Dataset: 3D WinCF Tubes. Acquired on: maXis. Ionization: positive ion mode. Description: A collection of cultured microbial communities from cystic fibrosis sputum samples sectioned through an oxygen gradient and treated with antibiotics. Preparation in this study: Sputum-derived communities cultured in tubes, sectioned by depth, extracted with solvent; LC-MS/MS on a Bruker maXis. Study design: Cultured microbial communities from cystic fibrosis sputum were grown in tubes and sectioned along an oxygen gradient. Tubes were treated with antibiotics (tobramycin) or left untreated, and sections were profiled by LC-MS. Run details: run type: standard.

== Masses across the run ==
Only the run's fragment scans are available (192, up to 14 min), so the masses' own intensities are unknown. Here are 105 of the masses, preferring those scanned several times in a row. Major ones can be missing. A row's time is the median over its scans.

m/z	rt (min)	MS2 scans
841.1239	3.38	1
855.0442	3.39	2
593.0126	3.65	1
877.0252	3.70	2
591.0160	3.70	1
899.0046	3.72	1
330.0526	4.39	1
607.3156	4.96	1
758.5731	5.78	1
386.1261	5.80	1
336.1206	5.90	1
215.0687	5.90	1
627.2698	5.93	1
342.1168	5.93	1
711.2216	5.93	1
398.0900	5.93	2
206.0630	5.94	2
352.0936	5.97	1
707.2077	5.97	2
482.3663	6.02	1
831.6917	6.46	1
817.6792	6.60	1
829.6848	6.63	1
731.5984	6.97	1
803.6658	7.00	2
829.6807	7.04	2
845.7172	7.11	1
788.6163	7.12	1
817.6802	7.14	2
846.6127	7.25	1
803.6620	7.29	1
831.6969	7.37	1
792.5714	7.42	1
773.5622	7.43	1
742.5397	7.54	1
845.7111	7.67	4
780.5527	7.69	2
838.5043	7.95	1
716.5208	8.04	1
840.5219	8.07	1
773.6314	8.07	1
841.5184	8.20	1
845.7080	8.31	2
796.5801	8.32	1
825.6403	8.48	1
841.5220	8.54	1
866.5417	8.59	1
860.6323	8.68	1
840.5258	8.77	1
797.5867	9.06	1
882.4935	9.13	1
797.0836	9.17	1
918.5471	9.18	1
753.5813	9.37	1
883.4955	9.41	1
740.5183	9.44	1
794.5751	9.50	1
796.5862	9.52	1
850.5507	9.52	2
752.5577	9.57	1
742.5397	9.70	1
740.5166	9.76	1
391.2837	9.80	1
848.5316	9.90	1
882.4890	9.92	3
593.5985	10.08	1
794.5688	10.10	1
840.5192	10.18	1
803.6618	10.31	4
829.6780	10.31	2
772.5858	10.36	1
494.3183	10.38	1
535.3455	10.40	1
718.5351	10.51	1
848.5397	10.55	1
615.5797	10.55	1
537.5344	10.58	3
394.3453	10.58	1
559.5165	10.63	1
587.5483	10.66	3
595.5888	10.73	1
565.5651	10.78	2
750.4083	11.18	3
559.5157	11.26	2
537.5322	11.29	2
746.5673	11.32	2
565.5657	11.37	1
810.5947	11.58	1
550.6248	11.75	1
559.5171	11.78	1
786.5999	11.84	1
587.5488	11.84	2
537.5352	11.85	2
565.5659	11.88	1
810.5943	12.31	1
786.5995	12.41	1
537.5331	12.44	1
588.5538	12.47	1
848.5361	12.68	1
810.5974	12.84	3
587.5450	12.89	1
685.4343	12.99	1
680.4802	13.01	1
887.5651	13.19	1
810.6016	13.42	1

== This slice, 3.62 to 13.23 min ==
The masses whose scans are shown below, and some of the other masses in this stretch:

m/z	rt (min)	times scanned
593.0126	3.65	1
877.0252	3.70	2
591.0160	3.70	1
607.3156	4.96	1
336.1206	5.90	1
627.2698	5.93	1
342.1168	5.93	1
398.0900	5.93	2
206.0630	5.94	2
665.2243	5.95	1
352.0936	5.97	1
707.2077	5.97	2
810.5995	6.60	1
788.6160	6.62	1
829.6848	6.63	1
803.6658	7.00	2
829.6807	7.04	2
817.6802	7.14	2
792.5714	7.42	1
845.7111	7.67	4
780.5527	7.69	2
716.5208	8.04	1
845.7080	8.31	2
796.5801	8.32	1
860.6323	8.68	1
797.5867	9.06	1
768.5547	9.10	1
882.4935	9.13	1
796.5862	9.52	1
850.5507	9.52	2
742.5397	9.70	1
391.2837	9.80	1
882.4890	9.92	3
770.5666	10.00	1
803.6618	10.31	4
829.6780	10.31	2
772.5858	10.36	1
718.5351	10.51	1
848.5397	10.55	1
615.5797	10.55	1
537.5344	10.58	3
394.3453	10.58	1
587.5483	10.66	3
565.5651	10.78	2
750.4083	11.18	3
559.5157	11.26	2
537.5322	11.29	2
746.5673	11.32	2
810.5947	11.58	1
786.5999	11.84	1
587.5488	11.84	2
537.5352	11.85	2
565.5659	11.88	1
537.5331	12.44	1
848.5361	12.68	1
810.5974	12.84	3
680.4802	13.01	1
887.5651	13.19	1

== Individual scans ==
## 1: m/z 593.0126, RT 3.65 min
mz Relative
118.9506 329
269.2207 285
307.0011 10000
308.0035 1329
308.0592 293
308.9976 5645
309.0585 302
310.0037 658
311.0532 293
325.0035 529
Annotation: Best ion formula, uncertain: C20H18Cl2N8NaO4S2+. The selected precursor is its M+2 isotope peak.

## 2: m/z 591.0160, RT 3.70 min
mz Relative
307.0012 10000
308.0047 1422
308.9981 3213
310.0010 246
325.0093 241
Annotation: Composition C20H18Cl2N8NaO4S2+; not identified further.

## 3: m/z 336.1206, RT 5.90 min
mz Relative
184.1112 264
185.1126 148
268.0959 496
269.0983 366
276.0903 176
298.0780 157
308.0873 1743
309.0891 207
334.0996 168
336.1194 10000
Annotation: Best ion formula, uncertain: C18H19NNaO4+.
Annotated peaks: 184.1112 C13H14N+ | 268.0959 C16H14NO3+ (C2H5NaO lost) | 308.0873 C16H15NNaO4+ (C2H4 lost) | 336.1194 precursor

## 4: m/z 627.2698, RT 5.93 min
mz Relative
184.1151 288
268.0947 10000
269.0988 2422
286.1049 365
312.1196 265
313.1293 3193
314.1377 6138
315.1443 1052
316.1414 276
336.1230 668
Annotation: Composition C36H39N2O8+; not identified further.
Annotated peaks: 268.0947 C16H14NO3+ | 314.1377 C18H20NO4+ | 315.1443 C15H23O7+ | 336.1230 C20H18NO4+

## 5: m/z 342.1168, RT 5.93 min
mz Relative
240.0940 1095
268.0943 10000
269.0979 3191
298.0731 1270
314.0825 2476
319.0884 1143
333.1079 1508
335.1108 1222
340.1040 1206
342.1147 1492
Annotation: Neutral losses: C2H4 to 314.0825. Formula: undetermined. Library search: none.

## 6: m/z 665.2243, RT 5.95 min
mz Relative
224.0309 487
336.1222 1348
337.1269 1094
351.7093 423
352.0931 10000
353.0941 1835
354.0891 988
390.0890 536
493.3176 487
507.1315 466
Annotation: Best ion formula, uncertain: C36H38KN2O8+. Another ion of the same compound would help confirm this.
Annotated peaks: 224.0309 C8H11KNO4+ | 390.0890 C24H17KNO2+

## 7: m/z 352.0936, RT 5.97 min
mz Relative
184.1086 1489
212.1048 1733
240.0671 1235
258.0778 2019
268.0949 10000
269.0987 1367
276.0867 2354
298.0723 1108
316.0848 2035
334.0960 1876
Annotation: [M+K]+ of C18H19NO4, probably Coumarin 314, CCOC(=O)c1cc2cc3c4c(c2oc1=O)CCCN4CCC3. A better scan would help confirm this.
Possible structures for C18H19NO4 [M+K]+ (probability): Coumarin 314, CCOC(=O)c1cc2cc3c4c(c2oc1=O)CCCN4CCC3: 88% | other: 12%
Annotated peaks: 212.1048 C14H14NO+ | 268.0949 C16H14NO3+ (piece *C(=O)c1cc2cc3c4c(c2oc1=O)CCCN4CCC3)

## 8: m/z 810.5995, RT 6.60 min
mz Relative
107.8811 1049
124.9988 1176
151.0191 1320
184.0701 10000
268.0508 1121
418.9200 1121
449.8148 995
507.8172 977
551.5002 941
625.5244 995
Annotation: Composition C44H86NNaO8P+; not identified further. Another ion of the same compound would help confirm this.

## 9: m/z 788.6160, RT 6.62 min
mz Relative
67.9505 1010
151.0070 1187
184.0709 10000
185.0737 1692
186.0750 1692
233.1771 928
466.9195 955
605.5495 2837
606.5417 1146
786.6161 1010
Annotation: [M+H]+ of PC 36:1, C44H86NO8P (rule-based lipid annotation).
Annotated peaks: 605.5495 C39H73O4+ | 606.5417 C38H72NO4+

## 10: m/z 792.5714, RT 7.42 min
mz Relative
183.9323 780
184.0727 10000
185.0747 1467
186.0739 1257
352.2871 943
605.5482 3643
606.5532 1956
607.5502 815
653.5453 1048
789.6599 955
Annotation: Best ion formula, uncertain: C42H83NO10P+.
Annotated peaks: 186.0739 C8H12NO4+ | 605.5482 C39H73O4+ | 606.5532 C35H77NO4P+ | 653.5453 C36H78O7P+

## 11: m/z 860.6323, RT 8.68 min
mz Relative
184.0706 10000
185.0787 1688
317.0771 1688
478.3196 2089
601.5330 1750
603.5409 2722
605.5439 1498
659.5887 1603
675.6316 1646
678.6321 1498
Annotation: Best ion formula, uncertain: C47H91NO10P+. A better scan would help confirm this.
Annotated peaks: 185.0787 C9H13O4+ | 675.6316 C44H83O4+

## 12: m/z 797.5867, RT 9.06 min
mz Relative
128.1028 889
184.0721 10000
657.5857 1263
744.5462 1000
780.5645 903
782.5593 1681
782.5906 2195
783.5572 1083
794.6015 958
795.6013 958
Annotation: Best ion formula, uncertain: C45H83NO8P+.

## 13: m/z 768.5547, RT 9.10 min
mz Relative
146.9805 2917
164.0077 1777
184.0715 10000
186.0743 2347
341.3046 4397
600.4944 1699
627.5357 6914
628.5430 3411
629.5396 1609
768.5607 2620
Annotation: Composition C43H79NO8P+; not identified further.
Annotated peaks: 341.3046 C21H41O3+ | 600.4944 C38H66NO4+ | 627.5357 C41H71O4+ | 628.5430 C37H75NO4P+

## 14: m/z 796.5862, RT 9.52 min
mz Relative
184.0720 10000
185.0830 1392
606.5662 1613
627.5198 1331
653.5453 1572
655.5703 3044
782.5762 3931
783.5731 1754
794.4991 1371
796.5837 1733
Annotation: Best ion formula, uncertain: C45H83NO8P+.

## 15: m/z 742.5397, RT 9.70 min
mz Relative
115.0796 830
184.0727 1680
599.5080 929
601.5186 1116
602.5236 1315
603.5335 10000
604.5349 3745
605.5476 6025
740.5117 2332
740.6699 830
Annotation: Composition C41H77NO8P+; not identified further.
Annotated peaks: 601.5186 C39H69O4+ | 602.5236 C35H73NO4P+ | 603.5335 C39H71O4+ | 605.5476 C39H73O4+

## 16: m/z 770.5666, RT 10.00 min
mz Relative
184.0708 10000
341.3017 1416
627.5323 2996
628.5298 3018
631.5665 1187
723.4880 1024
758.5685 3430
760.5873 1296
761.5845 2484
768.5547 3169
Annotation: Best ion formula, uncertain: C43H81NO8P+.
Annotated peaks: 341.3017 C21H41O3+ | 627.5323 C41H71O4+ | 628.5298 C40H70NO4+ | 631.5665 C41H75O4+

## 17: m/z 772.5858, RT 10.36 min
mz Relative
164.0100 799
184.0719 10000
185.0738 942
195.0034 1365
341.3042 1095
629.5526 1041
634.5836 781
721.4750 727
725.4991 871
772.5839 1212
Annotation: Composition C43H83NO8P+; not identified further. Likely class: Glycerophospholipids.
Annotated peaks: 164.0100 C4H7NO4P+ | 195.0034 C5H8O6P+ | 341.3042 C21H41O3+ | 629.5526 C41H73O4+ | 772.5839 precursor

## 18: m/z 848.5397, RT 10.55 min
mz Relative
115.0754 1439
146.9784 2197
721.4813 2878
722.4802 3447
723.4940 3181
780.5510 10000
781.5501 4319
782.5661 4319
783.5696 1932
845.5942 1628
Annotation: Best ion formula, uncertain: C45H80NNaO10P+. Another ion of the same compound would help confirm this.

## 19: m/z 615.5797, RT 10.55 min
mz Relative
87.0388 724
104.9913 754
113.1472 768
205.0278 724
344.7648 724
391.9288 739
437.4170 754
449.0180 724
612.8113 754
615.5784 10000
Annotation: Best ion formula, uncertain: C38H76N2NaO2+. Another ion of the same compound would help confirm this.

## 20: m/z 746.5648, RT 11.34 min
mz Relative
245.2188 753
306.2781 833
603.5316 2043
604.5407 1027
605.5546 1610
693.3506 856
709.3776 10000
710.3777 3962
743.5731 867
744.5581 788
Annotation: Best ion formula, uncertain: C41H81NO8P+. A better scan would help confirm this. Much of the strong signal is not assigned to this ion.

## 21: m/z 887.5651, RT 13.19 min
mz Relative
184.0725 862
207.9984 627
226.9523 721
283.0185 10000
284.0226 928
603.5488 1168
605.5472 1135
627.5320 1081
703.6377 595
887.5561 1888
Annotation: Ion C45H85NaO13P+, likely [M+Na]+ of C45H85O13P; structure open.

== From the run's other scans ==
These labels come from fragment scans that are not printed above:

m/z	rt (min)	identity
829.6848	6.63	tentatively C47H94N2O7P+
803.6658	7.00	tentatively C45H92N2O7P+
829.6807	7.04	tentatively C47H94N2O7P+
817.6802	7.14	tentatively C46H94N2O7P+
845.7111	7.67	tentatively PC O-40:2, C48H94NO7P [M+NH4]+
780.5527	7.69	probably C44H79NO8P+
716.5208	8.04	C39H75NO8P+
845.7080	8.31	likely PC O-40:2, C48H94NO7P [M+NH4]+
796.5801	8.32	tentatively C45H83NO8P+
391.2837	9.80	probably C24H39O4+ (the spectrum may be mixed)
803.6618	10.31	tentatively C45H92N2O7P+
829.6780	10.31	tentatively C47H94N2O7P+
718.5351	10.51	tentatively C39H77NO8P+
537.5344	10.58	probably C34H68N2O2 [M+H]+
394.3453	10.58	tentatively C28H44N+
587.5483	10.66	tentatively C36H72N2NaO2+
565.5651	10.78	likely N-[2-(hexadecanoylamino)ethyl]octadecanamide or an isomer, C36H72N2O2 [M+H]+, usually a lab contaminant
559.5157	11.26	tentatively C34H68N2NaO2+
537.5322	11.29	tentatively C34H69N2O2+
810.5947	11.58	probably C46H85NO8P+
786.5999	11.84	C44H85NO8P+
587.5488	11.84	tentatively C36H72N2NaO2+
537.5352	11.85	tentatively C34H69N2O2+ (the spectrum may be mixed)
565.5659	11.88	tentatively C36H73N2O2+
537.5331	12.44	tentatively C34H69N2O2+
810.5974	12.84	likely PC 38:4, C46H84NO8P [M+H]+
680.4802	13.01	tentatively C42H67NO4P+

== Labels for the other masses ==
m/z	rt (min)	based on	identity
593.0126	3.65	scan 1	perhaps an isotope peak of C20H18Cl2N8NaO4S2+
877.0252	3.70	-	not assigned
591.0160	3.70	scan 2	C20H18Cl2N8NaO4S2+
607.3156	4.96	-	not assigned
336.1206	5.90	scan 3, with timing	probably [M+Na]+ of the molecule that gives 352.0936 (likely Coumarin 314), usually a lab contaminant
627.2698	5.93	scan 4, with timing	probably [2M+H]+ of the molecule that gives 352.0936 (likely Coumarin 314), usually a lab contaminant
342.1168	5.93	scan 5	not assigned
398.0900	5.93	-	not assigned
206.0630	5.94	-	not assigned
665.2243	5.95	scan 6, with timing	probably [2M+K]+ of the molecule that gives 352.0936 (likely Coumarin 314), usually a lab contaminant
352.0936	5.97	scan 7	likely Coumarin 314, C18H19NO4 [M+K]+, usually a lab contaminant
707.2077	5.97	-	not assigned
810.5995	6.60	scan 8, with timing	probably [M+Na]+ of the molecule that gives 788.6160 (PC 36:1)
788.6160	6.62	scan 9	PC 36:1, C44H86NO8P [M+H]+
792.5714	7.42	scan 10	tentatively C42H83NO10P+
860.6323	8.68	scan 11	tentatively C47H91NO10P+
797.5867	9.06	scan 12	perhaps an isotope peak of C45H83NO8P+
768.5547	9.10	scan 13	C43H79NO8P+
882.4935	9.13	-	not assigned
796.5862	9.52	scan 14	tentatively C45H83NO8P+
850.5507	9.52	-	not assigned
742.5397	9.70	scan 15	C41H77NO8P+
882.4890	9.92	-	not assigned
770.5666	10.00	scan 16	tentatively C43H81NO8P+
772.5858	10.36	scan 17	C43H83NO8P+
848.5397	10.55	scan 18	tentatively C45H80NNaO10P+
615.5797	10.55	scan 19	tentatively C38H76N2NaO2+
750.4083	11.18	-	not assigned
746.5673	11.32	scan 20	tentatively C41H81NO8P+ (the spectrum may be mixed)
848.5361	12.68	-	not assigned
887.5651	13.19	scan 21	probably C45H85O13P [M+Na]+

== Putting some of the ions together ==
- At 5.97 min, 4 masses probably come from one molecule, likely Coumarin 314 (C18H19NO4), usually a lab contaminant: 352.0936 [M+K]+, 336.1206 [M+Na]+, 627.2698 [2M+H]+ and 665.2243 [2M+K]+.
- At 6.62 min, 2 masses probably come from one molecule, PC 36:1 (C44H86NO8P): 788.6160 [M+H]+ and 810.5995 [M+Na]+.